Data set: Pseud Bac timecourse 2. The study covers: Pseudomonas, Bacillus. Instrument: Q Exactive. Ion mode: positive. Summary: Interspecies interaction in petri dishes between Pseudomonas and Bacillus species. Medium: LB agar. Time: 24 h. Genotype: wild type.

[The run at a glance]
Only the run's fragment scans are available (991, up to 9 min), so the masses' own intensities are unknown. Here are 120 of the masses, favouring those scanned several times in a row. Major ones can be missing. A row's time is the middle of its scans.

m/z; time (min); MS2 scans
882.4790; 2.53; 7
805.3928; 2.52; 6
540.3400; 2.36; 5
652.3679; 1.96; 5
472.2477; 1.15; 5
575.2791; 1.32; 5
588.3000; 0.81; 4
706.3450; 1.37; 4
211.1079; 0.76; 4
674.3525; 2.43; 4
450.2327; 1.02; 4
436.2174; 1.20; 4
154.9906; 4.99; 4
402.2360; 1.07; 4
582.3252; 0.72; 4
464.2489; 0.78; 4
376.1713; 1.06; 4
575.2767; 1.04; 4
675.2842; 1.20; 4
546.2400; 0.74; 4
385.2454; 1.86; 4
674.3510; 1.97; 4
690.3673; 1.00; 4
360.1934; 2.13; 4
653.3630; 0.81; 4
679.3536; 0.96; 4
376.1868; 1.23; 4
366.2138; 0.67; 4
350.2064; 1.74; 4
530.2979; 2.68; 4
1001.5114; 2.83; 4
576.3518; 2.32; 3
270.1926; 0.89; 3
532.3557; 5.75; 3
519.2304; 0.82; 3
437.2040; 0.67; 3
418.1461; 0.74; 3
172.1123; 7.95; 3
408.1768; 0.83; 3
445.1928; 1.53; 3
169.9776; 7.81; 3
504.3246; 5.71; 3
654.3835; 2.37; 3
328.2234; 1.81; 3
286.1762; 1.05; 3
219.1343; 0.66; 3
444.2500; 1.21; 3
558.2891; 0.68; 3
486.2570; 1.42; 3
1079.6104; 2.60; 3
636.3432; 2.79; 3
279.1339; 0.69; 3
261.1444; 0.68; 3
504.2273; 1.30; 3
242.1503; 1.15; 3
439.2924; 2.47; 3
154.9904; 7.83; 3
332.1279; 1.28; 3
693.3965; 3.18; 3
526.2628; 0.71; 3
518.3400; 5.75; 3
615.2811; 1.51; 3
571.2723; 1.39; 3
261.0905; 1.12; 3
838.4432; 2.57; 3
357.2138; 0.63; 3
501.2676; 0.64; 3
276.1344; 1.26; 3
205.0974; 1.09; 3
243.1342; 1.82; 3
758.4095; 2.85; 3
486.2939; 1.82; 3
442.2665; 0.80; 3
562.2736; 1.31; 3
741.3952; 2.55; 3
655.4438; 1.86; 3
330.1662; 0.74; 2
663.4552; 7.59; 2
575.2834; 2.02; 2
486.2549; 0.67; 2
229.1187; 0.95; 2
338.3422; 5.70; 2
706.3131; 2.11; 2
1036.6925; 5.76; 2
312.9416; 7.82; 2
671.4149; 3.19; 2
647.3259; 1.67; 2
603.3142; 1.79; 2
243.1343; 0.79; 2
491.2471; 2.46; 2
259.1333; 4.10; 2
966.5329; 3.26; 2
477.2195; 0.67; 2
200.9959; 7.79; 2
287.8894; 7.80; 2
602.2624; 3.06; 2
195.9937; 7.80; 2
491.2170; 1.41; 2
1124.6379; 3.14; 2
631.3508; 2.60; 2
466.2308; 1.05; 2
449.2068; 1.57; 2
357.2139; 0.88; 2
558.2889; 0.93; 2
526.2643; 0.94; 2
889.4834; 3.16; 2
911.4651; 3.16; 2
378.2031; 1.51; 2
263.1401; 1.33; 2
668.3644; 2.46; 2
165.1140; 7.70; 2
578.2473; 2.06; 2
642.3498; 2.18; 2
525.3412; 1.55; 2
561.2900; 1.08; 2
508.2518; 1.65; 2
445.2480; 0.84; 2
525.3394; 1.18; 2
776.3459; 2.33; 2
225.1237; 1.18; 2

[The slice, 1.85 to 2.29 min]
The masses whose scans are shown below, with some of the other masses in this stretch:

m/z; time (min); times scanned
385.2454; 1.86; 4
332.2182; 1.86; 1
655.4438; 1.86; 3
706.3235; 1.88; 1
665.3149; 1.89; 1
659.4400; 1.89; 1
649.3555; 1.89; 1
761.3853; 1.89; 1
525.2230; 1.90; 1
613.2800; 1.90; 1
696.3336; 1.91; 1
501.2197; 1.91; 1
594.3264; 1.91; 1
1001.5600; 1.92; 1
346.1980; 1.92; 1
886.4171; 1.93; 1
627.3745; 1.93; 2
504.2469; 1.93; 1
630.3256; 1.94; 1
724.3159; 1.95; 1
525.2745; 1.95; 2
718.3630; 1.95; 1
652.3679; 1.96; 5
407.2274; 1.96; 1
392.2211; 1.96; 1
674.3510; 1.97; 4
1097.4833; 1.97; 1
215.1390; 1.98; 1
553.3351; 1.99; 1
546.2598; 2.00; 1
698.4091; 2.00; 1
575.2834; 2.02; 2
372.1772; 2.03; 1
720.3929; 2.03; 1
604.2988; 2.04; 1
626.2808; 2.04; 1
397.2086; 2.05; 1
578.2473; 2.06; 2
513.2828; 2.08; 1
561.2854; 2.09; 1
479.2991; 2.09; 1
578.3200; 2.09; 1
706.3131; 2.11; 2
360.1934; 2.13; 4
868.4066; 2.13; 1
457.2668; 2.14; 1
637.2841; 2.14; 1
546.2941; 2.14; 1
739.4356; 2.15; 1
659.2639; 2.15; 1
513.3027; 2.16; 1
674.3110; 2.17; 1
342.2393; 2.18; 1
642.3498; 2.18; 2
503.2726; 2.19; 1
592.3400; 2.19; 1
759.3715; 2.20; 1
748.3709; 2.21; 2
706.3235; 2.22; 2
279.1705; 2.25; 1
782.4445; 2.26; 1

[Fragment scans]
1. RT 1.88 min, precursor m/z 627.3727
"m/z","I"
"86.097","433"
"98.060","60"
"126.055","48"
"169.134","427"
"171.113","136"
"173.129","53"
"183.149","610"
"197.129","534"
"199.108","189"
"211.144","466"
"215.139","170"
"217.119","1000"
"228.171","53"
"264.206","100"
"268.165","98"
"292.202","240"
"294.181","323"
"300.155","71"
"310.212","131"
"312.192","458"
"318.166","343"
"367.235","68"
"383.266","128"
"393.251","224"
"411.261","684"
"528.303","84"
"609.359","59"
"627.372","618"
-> Tentatively CCC(C)C(NC(=O)C1CCCN1C(=O)C(N)C(C)C)C(=O)NC(C(=O)N1CCCC1C(=O)NC(C(=O)O)C(C)O)C(C)O or a related isomer (C29H50N6O9, [M+H]+). Class: Polypeptides.
Annotated peaks:
- 86.097: C5H12N+
- 98.060: C5H8NO+
- 126.055: C6H8NO2+
- 169.134: C9H17N2O+
- 171.113: C8H15N2O2+
- 173.129: C8H17N2O2+
- 183.149: C10H19N2O+
- 197.129: C10H17N2O2+
- 199.108: C9H15N2O3+
- 211.144: C11H19N2O2+
- 215.139: C10H19N2O3+
- 217.119: C9H17N2O4+
- 228.171: C11H22N3O2+
- 264.206: C15H26N3O+
- 268.165: C13H22N3O3+
- 292.202: C16H26N3O2+
- 294.181: C15H24N3O3+
- 300.155: C13H22N3O5+
- 310.212: C16H28N3O3+
- 312.192: C15H26N3O4+
- 318.166: C13H24N3O6+
- 393.251: C20H33N4O4+
- 528.303: C24H42N5O8+ (loss of C5H9NO)
- 609.359: C29H49N6O8+ (loss of H2O)
- 627.372: C29H51N6O9+ (precursor)
Chance of each structure for C29H50N6O9 [M+H]+:
- 0.26 CCC(C)C(NC(=O)C1CCCN1C(=O)C(N)C(C)C)C(=O)NC(C(=O)N1CCCC1C(=O)NC(C(=O)O)C(C)O)C(C)O
- 0.06 CC(C)CC(NC(=O)C1CCCN1C(=O)C(N)C(C)C)C(=O)NC(C(=O)N1CCCC1C(=O)NC(C(=O)O)C(C)O)C(C)O (in silico)
- 0.68 something else

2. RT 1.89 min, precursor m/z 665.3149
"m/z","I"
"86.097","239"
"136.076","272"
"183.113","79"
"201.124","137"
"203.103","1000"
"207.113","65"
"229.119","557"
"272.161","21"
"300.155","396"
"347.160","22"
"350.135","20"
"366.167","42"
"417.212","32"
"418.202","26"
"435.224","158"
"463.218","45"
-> C30H45N6O11+; most likely C30H44N6O11 as [M+H]+. No structure assigned. Class: Polypeptides.
Annotated peaks:
- 86.097: C5H12N+
- 136.076: C8H10NO+
- 183.113: C9H15N2O2+
- 201.124: C9H17N2O3+
- 203.103: C8H15N2O4+
- 207.113: C11H15N2O2+
- 229.119: C10H17N2O4+
- 300.155: C13H22N3O5+
- 366.167: C17H24N3O6+
Chance of each structure for C30H44N6O11 [M+H]+:
- 0.17 CC(C)CC(N)C(=O)NC(CC(=O)O)C(=O)NC(C)C(=O)NC(Cc1ccc(O)cc1)C(=O)N1CCCC1C(=O)NC(CO)C(=O)O (in silico)
- 0.83 something else

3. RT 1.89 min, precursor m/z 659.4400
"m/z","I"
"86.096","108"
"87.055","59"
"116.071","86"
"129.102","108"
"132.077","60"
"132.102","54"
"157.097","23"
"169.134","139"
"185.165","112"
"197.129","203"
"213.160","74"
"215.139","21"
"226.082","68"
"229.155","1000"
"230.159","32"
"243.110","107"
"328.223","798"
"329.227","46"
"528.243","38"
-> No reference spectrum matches. No confident formula. Low-mass fragments fit 169.134 C9H17N2O+, 132.102 C6H14NO2+, 129.102 C6H13N2O+, 116.071 C5H10NO2+, 87.055 C3H7N2O+, 86.096 C5H12N+.

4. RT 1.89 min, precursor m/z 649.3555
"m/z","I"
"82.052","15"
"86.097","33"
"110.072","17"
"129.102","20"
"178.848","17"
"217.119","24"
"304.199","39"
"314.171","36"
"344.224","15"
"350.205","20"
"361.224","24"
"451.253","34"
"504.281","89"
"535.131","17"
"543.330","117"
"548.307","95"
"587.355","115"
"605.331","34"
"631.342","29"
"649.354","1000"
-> Appears at about the same time as scan 1, and together they fit one molecule, C29H50N6O9, as [M+H]+ there and [M+Na]+ here. Tentatively CCC(C)C(NC(=O)C1CCCN1C(=O)C(N)C(C)C)C(=O)NC(C(=O)N1CCCC1C(=O)NC(C(=O)O)C(C)O)C(C)O or a related isomer (C29H50N6O9, [M+Na]+). Class: Polypeptides.
Annotated peaks:
- 86.097: C5H12N+
- 110.072: C5H8N3+
- 129.102: C6H13N2O+
- 314.171: C14H24N3O5+
- 344.224: C24H28N2+•
- 361.224: C19H29N4O3+
- 587.355: C28H48N6NaO6+ (loss of CH2O3)
- 631.342: C29H48N6NaO8+ (loss of H2O)
- 649.354: C29H50N6NaO9+ (precursor)
Chance of each structure for C29H50N6O9 [M+Na]+:
- 0.18 CCC(C)C(NC(=O)C1CCCN1C(=O)C(N)C(C)C)C(=O)NC(C(=O)N1CCCC1C(=O)NC(C(=O)O)C(C)O)C(C)O
- 0.82 something else

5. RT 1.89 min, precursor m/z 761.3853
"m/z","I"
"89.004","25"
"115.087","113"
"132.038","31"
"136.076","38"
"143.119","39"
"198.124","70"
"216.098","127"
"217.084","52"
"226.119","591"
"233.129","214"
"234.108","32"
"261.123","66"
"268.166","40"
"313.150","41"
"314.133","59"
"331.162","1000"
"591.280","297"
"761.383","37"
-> C35H53N8O11+; most likely C35H52N8O11 as [M+H]+. No structure assigned.
Annotated peaks:
- 115.087: C5H11N2O+
- 198.124: C9H16N3O2+
- 216.098: C8H14N3O4+
- 217.084: C9H9N6O+
- 226.119: C10H16N3O3+
- 233.129: C13H17N2O2+
- 261.123: C14H17N2O3+
- 761.383: C35H53N8O11+ (precursor)

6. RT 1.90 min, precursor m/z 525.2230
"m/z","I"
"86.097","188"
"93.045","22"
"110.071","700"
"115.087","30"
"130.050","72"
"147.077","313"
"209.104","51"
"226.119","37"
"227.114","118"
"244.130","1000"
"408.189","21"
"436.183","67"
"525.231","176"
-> Composition C20H37N4O10S+; not identified further. This ion alone may not settle the call.
Annotated peaks:
- 86.097: C5H12N+
- 110.071: C5H8N3+
- 130.050: C5H8NO3+
- 147.077: C5H11N2O3+
- 209.104: C9H13N4O2+
- 227.114: C9H15N4O3+
- 244.130: C10H18N3O4+

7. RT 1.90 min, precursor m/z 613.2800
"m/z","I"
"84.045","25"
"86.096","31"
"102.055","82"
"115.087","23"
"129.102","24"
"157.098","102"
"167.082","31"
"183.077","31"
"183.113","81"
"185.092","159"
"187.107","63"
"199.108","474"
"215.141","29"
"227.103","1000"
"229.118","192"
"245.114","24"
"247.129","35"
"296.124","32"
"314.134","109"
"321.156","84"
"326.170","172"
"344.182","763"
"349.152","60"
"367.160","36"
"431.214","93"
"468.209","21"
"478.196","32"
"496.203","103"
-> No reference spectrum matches. Formula candidates: C29H45N2O10S+, score 0.20. Low-mass fragments fit 157.098 C7H13N2O2+, 102.055 C4H8NO2+.

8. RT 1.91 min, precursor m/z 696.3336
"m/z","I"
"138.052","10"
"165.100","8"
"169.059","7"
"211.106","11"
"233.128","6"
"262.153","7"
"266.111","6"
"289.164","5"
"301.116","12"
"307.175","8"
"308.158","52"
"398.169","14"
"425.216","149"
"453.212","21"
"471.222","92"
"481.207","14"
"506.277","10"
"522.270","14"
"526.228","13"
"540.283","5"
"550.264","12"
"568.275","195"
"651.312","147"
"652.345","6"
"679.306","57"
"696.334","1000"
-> C32H47N7NaO9+; most likely C32H47N7O9 as [M+Na]+. No structure assigned.
Annotated peaks:
- 211.106: C8H16N2NaO3+
- 301.116: C14H18N2NaO4+
- 308.158: C13H23N3NaO4+
- 471.222: C22H32N4NaO6+
- 651.312: C31H44N6NaO8+ (loss of CH3NO)
- 679.306: C32H44N6NaO9+ (loss of NH3)
- 696.334: C32H47N7NaO9+ (precursor)
Chance of each structure for C32H47N7O9 [M+Na]+:
- 0.43 CC(N)C(=O)NC(C(=O)N1CCCC1C(=O)NC(Cc1ccc(O)cc1)C(=O)N1CCCC1C(=O)NC(CCC(N)=O)C(=O)O)C(C)C
- 0.05 CC(=O)NCCCCC(N)C(=O)N1CCCC1C(=O)NC(Cc1ccc(O)cc1)C(=O)N1CCCC1C(=O)NC(CCC(N)=O)C(=O)O (in silico)
- 0.52 something else

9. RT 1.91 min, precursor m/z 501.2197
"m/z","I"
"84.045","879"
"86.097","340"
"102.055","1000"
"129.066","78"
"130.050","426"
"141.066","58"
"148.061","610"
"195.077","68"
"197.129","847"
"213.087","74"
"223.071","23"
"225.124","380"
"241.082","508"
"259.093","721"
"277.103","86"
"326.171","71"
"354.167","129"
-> C21H33N4O10+; most likely C21H32N4O10 as [M+H]+. No structure assigned.
Annotated peaks:
- 84.045: C4H6NO+
- 86.097: C5H12N+
- 102.055: C4H8NO2+
- 129.066: C5H9N2O2+
- 130.050: C5H8NO3+
- 141.066: C6H9N2O2+
- 148.061: C5H10NO4+
- 195.077: C9H11N2O3+
- 197.129: C10H17N2O2+
- 213.087: C9H13N2O4+
- 225.124: C11H17N2O3+
- 241.082: C10H13N2O5+
- 259.093: C10H15N2O6+
- 277.103: C10H17N2O7+
- 326.171: C15H24N3O5+
- 354.167: C16H24N3O6+
Chance of each structure for C21H32N4O10 [M+H]+:
- 0.13 CC(C)CC(NC(=O)C1CCC(=O)N1)C(=O)NC(CCC(=O)O)C(=O)NC(CCC(=O)O)C(=O)O (in silico)
- 0.05 CCC(C)C(NC(=O)C1CCC(=O)N1)C(=O)NC(CCC(=O)O)C(=O)NC(CCC(=O)O)C(=O)O (in silico)
- 0.82 something else

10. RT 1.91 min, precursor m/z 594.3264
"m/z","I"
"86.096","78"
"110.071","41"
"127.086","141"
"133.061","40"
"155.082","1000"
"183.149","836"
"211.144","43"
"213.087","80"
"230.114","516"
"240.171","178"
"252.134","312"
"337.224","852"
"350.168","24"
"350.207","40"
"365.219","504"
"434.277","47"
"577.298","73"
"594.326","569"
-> Tentatively CCC(C)C(NC(=O)C1CCCN1C(=O)CNC(=O)C1CCCN1)C(=O)N1CCCC1C(=O)NC(CC(N)=O)C(=O)O or a related isomer (C27H43N7O8, [M+H]+).
Annotated peaks:
- 86.096: C5H12N+
- 110.071: C5H8N3+
- 127.086: C6H11N2O+
- 133.061: C4H9N2O3+
- 155.082: C7H11N2O2+
- 183.149: C10H19N2O+
- 211.144: C11H19N2O2+
- 213.087: C9H13N2O4+
- 230.114: C9H16N3O4+
- 240.171: C12H22N3O2+
- 252.134: C12H18N3O3+
- 577.298: C27H41N6O8+ (loss of NH3)
- 594.326: C27H44N7O8+ (precursor)

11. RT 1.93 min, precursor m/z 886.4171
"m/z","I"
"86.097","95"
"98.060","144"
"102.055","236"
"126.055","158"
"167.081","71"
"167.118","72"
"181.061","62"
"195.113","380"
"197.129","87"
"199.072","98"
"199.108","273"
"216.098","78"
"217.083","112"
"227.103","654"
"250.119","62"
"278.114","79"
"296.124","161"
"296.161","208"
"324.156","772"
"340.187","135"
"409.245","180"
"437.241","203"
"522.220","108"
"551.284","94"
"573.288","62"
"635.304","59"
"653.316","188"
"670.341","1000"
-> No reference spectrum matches. No confident formula. Low-mass fragments fit 167.118 C9H15N2O+, 167.081 C8H11N2O2+, 126.055 C6H8NO2+, 102.055 C4H8NO2+, 98.060 C5H8NO+, 86.097 C5H12N+.

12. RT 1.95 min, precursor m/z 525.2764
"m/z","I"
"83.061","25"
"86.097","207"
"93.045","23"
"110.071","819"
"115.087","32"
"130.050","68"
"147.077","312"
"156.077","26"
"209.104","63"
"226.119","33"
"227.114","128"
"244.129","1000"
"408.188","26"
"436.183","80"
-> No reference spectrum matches. Formula candidates: C21H41N4O11+, score 0.09. Low-mass fragments fit 147.077 C5H11N2O3+, 130.050 C5H8NO3+, 110.071 C5H8N3+, 86.097 C5H12N+. Commonly read as 110.071 (histidine immonium), 86.097 (leucine or isoleucine immonium), though other structures fit.

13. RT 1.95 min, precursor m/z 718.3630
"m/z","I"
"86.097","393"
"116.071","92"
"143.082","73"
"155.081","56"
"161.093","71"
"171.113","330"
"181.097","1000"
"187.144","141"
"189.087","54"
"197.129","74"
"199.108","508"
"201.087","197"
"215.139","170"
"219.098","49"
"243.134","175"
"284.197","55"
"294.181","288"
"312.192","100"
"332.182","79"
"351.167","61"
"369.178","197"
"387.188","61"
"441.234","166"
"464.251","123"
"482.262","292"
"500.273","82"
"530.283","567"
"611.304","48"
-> C30H52N7O13+; most likely C30H51N7O13 as [M+H]+. No structure assigned.
Annotated peaks:
- 86.097: C5H12N+
- 116.071: C5H10NO2+
- 143.082: C6H11N2O2+
- 155.081: C7H11N2O2+
- 161.093: C6H13N2O3+
- 171.113: C8H15N2O2+
- 181.097: C9H13N2O2+
- 187.144: C9H19N2O2+
- 189.087: C7H13N2O4+
- 197.129: C10H17N2O2+
- 199.108: C9H15N2O3+
- 201.087: C8H13N2O4+
- 215.139: C10H19N2O3+
- 219.098: C8H15N2O5+
- 243.134: C11H19N2O4+
- 284.197: C14H26N3O3+
- 294.181: C15H24N3O3+
- 312.192: C15H26N3O4+
- 369.178: C16H25N4O6+
- 387.188: C16H27N4O7+
- 611.304: C27H43N6O10+

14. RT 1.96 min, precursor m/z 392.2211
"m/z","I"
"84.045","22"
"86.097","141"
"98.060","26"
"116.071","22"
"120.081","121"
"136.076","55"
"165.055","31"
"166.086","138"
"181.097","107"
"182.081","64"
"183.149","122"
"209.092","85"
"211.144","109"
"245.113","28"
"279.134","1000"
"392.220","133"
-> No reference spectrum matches. No confident formula. Low-mass fragments fit 136.076 C8H10NO+, 120.081 C8H10N+, 86.097 C5H12N+.

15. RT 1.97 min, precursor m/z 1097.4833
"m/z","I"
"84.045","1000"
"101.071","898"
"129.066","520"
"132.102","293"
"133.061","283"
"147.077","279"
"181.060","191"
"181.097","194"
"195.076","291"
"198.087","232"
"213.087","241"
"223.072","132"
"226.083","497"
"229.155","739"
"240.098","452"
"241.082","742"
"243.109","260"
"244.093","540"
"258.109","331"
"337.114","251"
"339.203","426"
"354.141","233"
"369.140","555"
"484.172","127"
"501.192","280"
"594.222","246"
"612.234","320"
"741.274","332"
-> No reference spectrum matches. No confident formula. Low-mass fragments fit 147.077 C5H11N2O3+, 132.102 C6H14NO2+, 129.066 C5H9N2O2+, 101.071 C4H9N2O+, 84.045 C4H6NO+. Commonly read as 84.045 (glutamate or glutamine fragment), though other structures fit.

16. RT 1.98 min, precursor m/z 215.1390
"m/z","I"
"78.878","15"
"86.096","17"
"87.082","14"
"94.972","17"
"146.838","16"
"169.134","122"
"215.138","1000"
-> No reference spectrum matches. Formula candidates: C10H19N2O3+, score 0.58. The first would be C10H18N2O3 as [M+H]+. Under C10H19N2O3+: peaks explained: 169.134 C9H17N2O+, 86.096 C5H12N+. Precursor loses CH2O2 to 169.134, C5H7NO3 to 86.096.

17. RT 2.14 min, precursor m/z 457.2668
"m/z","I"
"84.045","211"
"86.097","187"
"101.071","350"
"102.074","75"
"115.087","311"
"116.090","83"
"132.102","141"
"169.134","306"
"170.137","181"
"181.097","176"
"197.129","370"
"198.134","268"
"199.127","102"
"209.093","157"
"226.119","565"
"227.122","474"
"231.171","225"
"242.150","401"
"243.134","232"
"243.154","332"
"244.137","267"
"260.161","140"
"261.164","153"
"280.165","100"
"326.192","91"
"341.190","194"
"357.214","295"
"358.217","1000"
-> C21H37N4O7+; most likely C21H36N4O7 as [M+H]+. No structure assigned.
Annotated peaks:
- 84.045: C4H6NO+
- 86.097: C5H12N+
- 101.071: C4H9N2O+
- 115.087: C5H11N2O+
- 132.102: C6H14NO2+
- 169.134: C9H17N2O+
- 181.097: C9H13N2O2+
- 197.129: C10H17N2O2+
- 209.093: C10H13N2O3+
- 226.119: C10H16N3O3+
- 231.171: C11H23N2O3+
- 242.150: C11H20N3O3+
- 243.134: C11H19N2O4+
- 260.161: C11H22N3O4+
- 280.165: C14H22N3O3+
- 326.192: C12H28N3O7+
- 357.214: C16H29N4O5+

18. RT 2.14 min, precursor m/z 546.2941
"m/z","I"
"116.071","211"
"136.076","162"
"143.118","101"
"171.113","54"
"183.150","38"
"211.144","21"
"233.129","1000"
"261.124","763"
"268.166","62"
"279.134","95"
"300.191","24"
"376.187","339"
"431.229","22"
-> Tentatively CC(N)C(=O)NC(C(=O)N1CCCC1C(=O)NC(Cc1ccc(O)cc1)C(=O)N1CCCC1C(=O)O)C(C)C or a related isomer (C27H39N5O7, [M+H]+). Class: Polypeptides.
Annotated peaks:
- 116.071: C5H10NO2+
- 136.076: C8H10NO+
- 143.118: C7H15N2O+
- 171.113: C8H15N2O2+
- 233.129: C13H17N2O2+
- 261.124: C14H17N2O3+
- 268.166: C13H22N3O3+
- 279.134: C14H19N2O4+
- 376.187: C19H26N3O5+

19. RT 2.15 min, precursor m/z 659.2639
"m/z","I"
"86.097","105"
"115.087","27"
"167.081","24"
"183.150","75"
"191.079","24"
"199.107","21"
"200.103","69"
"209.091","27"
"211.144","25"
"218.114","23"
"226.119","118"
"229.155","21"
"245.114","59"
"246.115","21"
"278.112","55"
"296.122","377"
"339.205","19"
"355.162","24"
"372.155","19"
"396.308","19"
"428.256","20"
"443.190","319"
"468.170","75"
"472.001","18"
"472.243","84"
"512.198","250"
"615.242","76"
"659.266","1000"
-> C28H40N6NaO11+; most likely C28H40N6O11 as [M+Na]+. No structure assigned.
Annotated peaks:
- 86.097: C5H12N+
- 115.087: C5H11N2O+
- 183.150: C10H19N2O+
- 191.079: C8H12N2NaO2+
- 199.107: C9H15N2O3+
- 200.103: C8H14N3O3+
- 211.144: C11H19N2O2+
- 218.114: C8H16N3O4+
- 226.119: C10H16N3O3+
- 229.155: C11H21N2O3+
- 245.114: C10H17N2O5+
- 278.112: C11H17N3NaO4+
- 296.122: C11H19N3NaO5+
- 339.205: C19H28N2NaO2+
- 355.162: C15H23N4O6+
- 372.155: C19H22N3O5+
- 468.170: C17H27N5NaO9+
- 659.266: C28H40N6NaO11+ (precursor)

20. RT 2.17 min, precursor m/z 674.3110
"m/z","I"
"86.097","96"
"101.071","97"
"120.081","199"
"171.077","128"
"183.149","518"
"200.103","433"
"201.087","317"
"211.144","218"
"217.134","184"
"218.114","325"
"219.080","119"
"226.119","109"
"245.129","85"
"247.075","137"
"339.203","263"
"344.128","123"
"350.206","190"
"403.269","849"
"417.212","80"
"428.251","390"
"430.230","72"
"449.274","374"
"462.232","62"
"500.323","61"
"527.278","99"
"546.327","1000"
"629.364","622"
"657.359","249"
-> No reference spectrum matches. No confident formula. Precursor loses C12H20O10 to 350.206. Low-mass fragments fit 171.077 C7H11N2O3+, 120.081 C8H10N+, 101.071 C4H9N2O+, 86.097 C5H12N+. Commonly read as 120.081 (phenylalanine immonium), though other structures fit.

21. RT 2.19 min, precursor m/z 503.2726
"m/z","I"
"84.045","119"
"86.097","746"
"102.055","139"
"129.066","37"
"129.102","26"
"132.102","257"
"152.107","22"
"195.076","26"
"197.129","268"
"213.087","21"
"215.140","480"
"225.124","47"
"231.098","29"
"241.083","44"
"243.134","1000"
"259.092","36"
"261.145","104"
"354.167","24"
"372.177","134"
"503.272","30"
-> Tentatively CC(C)CC(N)C(=O)NC(CCC(=O)O)C(=O)NC(CCC(=O)O)C(=O)NC(CC(C)C)C(=O)O or a related isomer (C22H38N4O9, [M+H]+). Class: Polypeptides.
Annotated peaks:
- 84.045: C4H6NO+
- 86.097: C5H12N+
- 102.055: C4H8NO2+
- 132.102: C6H14NO2+
- 197.129: C10H17N2O2+
- 215.140: C10H19N2O3+
- 225.124: C11H17N2O3+
- 241.083: C10H13N2O5+
- 243.134: C11H19N2O4+
- 261.145: C11H21N2O5+
- 372.177: C16H26N3O7+
- 503.272: C22H39N4O9+ (precursor)
Chance of each structure for C22H38N4O9 [M+H]+:
- 0.34 CC(C)CC(N)C(=O)NC(CCC(=O)O)C(=O)NC(CCC(=O)O)C(=O)NC(CC(C)C)C(=O)O
- 0.66 something else

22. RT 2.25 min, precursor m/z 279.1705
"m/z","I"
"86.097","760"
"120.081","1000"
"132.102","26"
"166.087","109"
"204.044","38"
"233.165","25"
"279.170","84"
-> Tentatively H-Phe-Leu-OH, CC(C)CC(NC(=O)C(N)Cc1ccccc1)C(=O)O or a related isomer (C15H22N2O3, [M+H]+). Class: Carboxylic acids and derivatives.
Annotated peaks:
- 86.097: C5H12N+
- 120.081: C8H10N+
- 166.087: C9H12NO2+
- 279.170: C15H23N2O3+ (precursor)

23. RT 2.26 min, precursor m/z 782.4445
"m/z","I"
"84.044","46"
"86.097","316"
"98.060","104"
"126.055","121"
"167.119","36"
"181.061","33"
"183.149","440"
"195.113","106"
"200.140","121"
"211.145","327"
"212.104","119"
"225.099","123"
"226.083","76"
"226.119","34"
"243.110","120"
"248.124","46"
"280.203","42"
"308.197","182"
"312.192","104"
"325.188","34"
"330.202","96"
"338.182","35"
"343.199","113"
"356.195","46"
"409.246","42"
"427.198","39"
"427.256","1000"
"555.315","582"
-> C35H60N9O11+; most likely C35H59N9O11 as [M+H]+. No structure assigned. This scan alone may not settle the call.
Annotated peaks:
- 84.044: C4H6NO+
- 86.097: C5H12N+
- 98.060: C5H8NO+
- 126.055: C6H8NO2+
- 183.149: C10H19N2O+
- 195.113: C10H15N2O2+
- 200.140: C9H18N3O2+
- 211.145: C11H19N2O2+
- 212.104: C9H14N3O3+
- 225.099: C9H13N4O3+
- 226.083: C9H12N3O4+
- 248.124: C9H18N3O5+
- 280.203: C15H26N3O2+
- 308.197: C16H26N3O3+
- 330.202: C15H28N3O5+
- 356.195: C16H22N9O+
Chance of each structure for C35H59N9O11 [M+H]+:
- 0.31 CCC(C)C(NC(=O)C(N)CC(N)=O)C(=O)N1CCCC1C(=O)N1CCCC1C(=O)NC(CC(C)C)C(=O)NC(C(=O)NC(CCC(N)=O)C(=O)O)C(C)O
- 0.69 something else

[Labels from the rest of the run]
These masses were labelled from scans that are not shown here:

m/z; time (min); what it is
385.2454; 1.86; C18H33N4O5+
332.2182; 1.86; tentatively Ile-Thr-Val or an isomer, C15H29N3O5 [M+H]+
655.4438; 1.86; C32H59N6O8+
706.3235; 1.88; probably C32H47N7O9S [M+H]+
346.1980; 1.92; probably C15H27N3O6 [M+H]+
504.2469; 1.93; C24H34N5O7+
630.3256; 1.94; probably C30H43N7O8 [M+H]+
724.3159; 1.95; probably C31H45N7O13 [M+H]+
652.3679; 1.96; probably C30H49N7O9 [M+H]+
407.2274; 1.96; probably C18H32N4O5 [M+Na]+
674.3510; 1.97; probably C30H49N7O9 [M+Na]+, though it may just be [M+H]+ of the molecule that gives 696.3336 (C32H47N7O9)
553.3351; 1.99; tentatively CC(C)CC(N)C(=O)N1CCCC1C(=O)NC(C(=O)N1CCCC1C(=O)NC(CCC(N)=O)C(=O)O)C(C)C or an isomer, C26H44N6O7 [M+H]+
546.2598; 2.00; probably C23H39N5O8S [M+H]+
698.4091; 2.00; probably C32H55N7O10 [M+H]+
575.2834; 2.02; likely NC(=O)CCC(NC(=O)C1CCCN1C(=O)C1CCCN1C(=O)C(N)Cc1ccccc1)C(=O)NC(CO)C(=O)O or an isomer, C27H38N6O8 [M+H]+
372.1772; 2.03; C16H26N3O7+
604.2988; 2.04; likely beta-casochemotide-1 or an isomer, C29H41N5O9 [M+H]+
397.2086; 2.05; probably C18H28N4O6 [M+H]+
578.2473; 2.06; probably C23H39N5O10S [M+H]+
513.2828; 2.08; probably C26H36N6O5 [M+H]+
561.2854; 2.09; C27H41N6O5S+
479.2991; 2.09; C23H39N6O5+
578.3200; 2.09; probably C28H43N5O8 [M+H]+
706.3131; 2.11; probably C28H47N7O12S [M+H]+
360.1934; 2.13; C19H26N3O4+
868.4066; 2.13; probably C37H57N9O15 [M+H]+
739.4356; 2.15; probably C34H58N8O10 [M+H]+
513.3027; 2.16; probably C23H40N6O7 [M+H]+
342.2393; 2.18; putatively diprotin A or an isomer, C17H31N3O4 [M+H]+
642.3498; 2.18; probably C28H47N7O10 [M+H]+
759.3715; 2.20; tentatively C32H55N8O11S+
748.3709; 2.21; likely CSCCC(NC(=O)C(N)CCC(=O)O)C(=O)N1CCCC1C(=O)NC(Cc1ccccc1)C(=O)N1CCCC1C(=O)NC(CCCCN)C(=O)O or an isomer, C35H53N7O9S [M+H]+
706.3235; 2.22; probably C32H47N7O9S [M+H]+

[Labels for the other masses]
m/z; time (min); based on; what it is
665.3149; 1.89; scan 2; probably C30H44N6O11 [M+H]+
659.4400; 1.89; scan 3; not assigned
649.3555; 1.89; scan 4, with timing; probably [M+Na]+ of the molecule that gives 627.3745 (C29H50N6O9)
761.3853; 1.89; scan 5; probably C35H52N8O11 [M+H]+
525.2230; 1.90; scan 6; probably C20H37N4O10S+
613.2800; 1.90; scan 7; not assigned
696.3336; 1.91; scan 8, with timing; probably C32H47N7O9 [M+Na]+, though it may just be [M+2Na-H]+ of the molecule that gives 652.3679 (C30H49N7O9)
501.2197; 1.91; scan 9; probably C21H32N4O10 [M+H]+
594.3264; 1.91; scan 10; tentatively CCC(C)C(NC(=O)C1CCCN1C(=O)CNC(=O)C1CCCN1)C(=O)N1CCCC1C(=O)NC(CC(N)=O)C(=O)O or an isomer, C27H43N7O8 [M+H]+
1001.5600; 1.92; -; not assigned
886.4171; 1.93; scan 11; not assigned
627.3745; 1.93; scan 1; tentatively CCC(C)C(NC(=O)C1CCCN1C(=O)C(N)C(C)C)C(=O)NC(C(=O)N1CCCC1C(=O)NC(C(=O)O)C(C)O)C(C)O or an isomer, C29H50N6O9 [M+H]+
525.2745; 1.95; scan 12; not assigned
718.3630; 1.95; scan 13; probably C30H51N7O13 [M+H]+
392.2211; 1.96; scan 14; not assigned
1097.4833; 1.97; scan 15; not assigned
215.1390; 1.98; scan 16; not assigned
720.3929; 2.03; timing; probably [M+Na]+ of the molecule that gives 698.4091 (C32H55N7O10)
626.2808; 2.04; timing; probably [M+Na]+ of the molecule that gives 604.2988 (likely beta-casochemotide-1 or an isomer)
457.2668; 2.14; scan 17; probably C21H36N4O7 [M+H]+
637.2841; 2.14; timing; probably [M+H]+ of the molecule that gives 659.2639 (C28H40N6O11)
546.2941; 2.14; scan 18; tentatively CC(N)C(=O)NC(C(=O)N1CCCC1C(=O)NC(Cc1ccc(O)cc1)C(=O)N1CCCC1C(=O)O)C(C)C or an isomer, C27H39N5O7 [M+H]+
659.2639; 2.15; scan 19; probably C28H40N6O11 [M+Na]+
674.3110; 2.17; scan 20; not assigned
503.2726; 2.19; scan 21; tentatively CC(C)CC(N)C(=O)NC(CCC(=O)O)C(=O)NC(CCC(=O)O)C(=O)NC(CC(C)C)C(=O)O or an isomer, C22H38N4O9 [M+H]+
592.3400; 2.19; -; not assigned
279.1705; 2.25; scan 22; tentatively H-Phe-Leu-OH or an isomer, C15H22N2O3 [M+H]+
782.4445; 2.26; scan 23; probably C35H59N9O11 [M+H]+

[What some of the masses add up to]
- At 1.93 min, 2 masses probably come from one molecule, tentatively CCC(C)C(NC(=O)C1CCCN1C(=O)C(N)C(C)C)C(=O)NC(C(=O)N1CCCC1C(=O)NC(C(=O)O)C(C)O)C(C)O or an isomer (C29H50N6O9): 627.3745 [M+H]+ and 649.3555 [M+Na]+.
- At 2.00 min, 2 masses probably come from one molecule, C32H55N7O10: 698.4091 [M+H]+ and 720.3929 [M+Na]+.
- At 2.04 min, 2 masses probably come from one molecule, likely beta-casochemotide-1 or an isomer (C29H41N5O9): 604.2988 [M+H]+ and 626.2808 [M+Na]+.
- At 2.15 min, 2 masses probably come from one molecule, C28H40N6O11: 659.2639 [M+Na]+ and 637.2841 [M+H]+.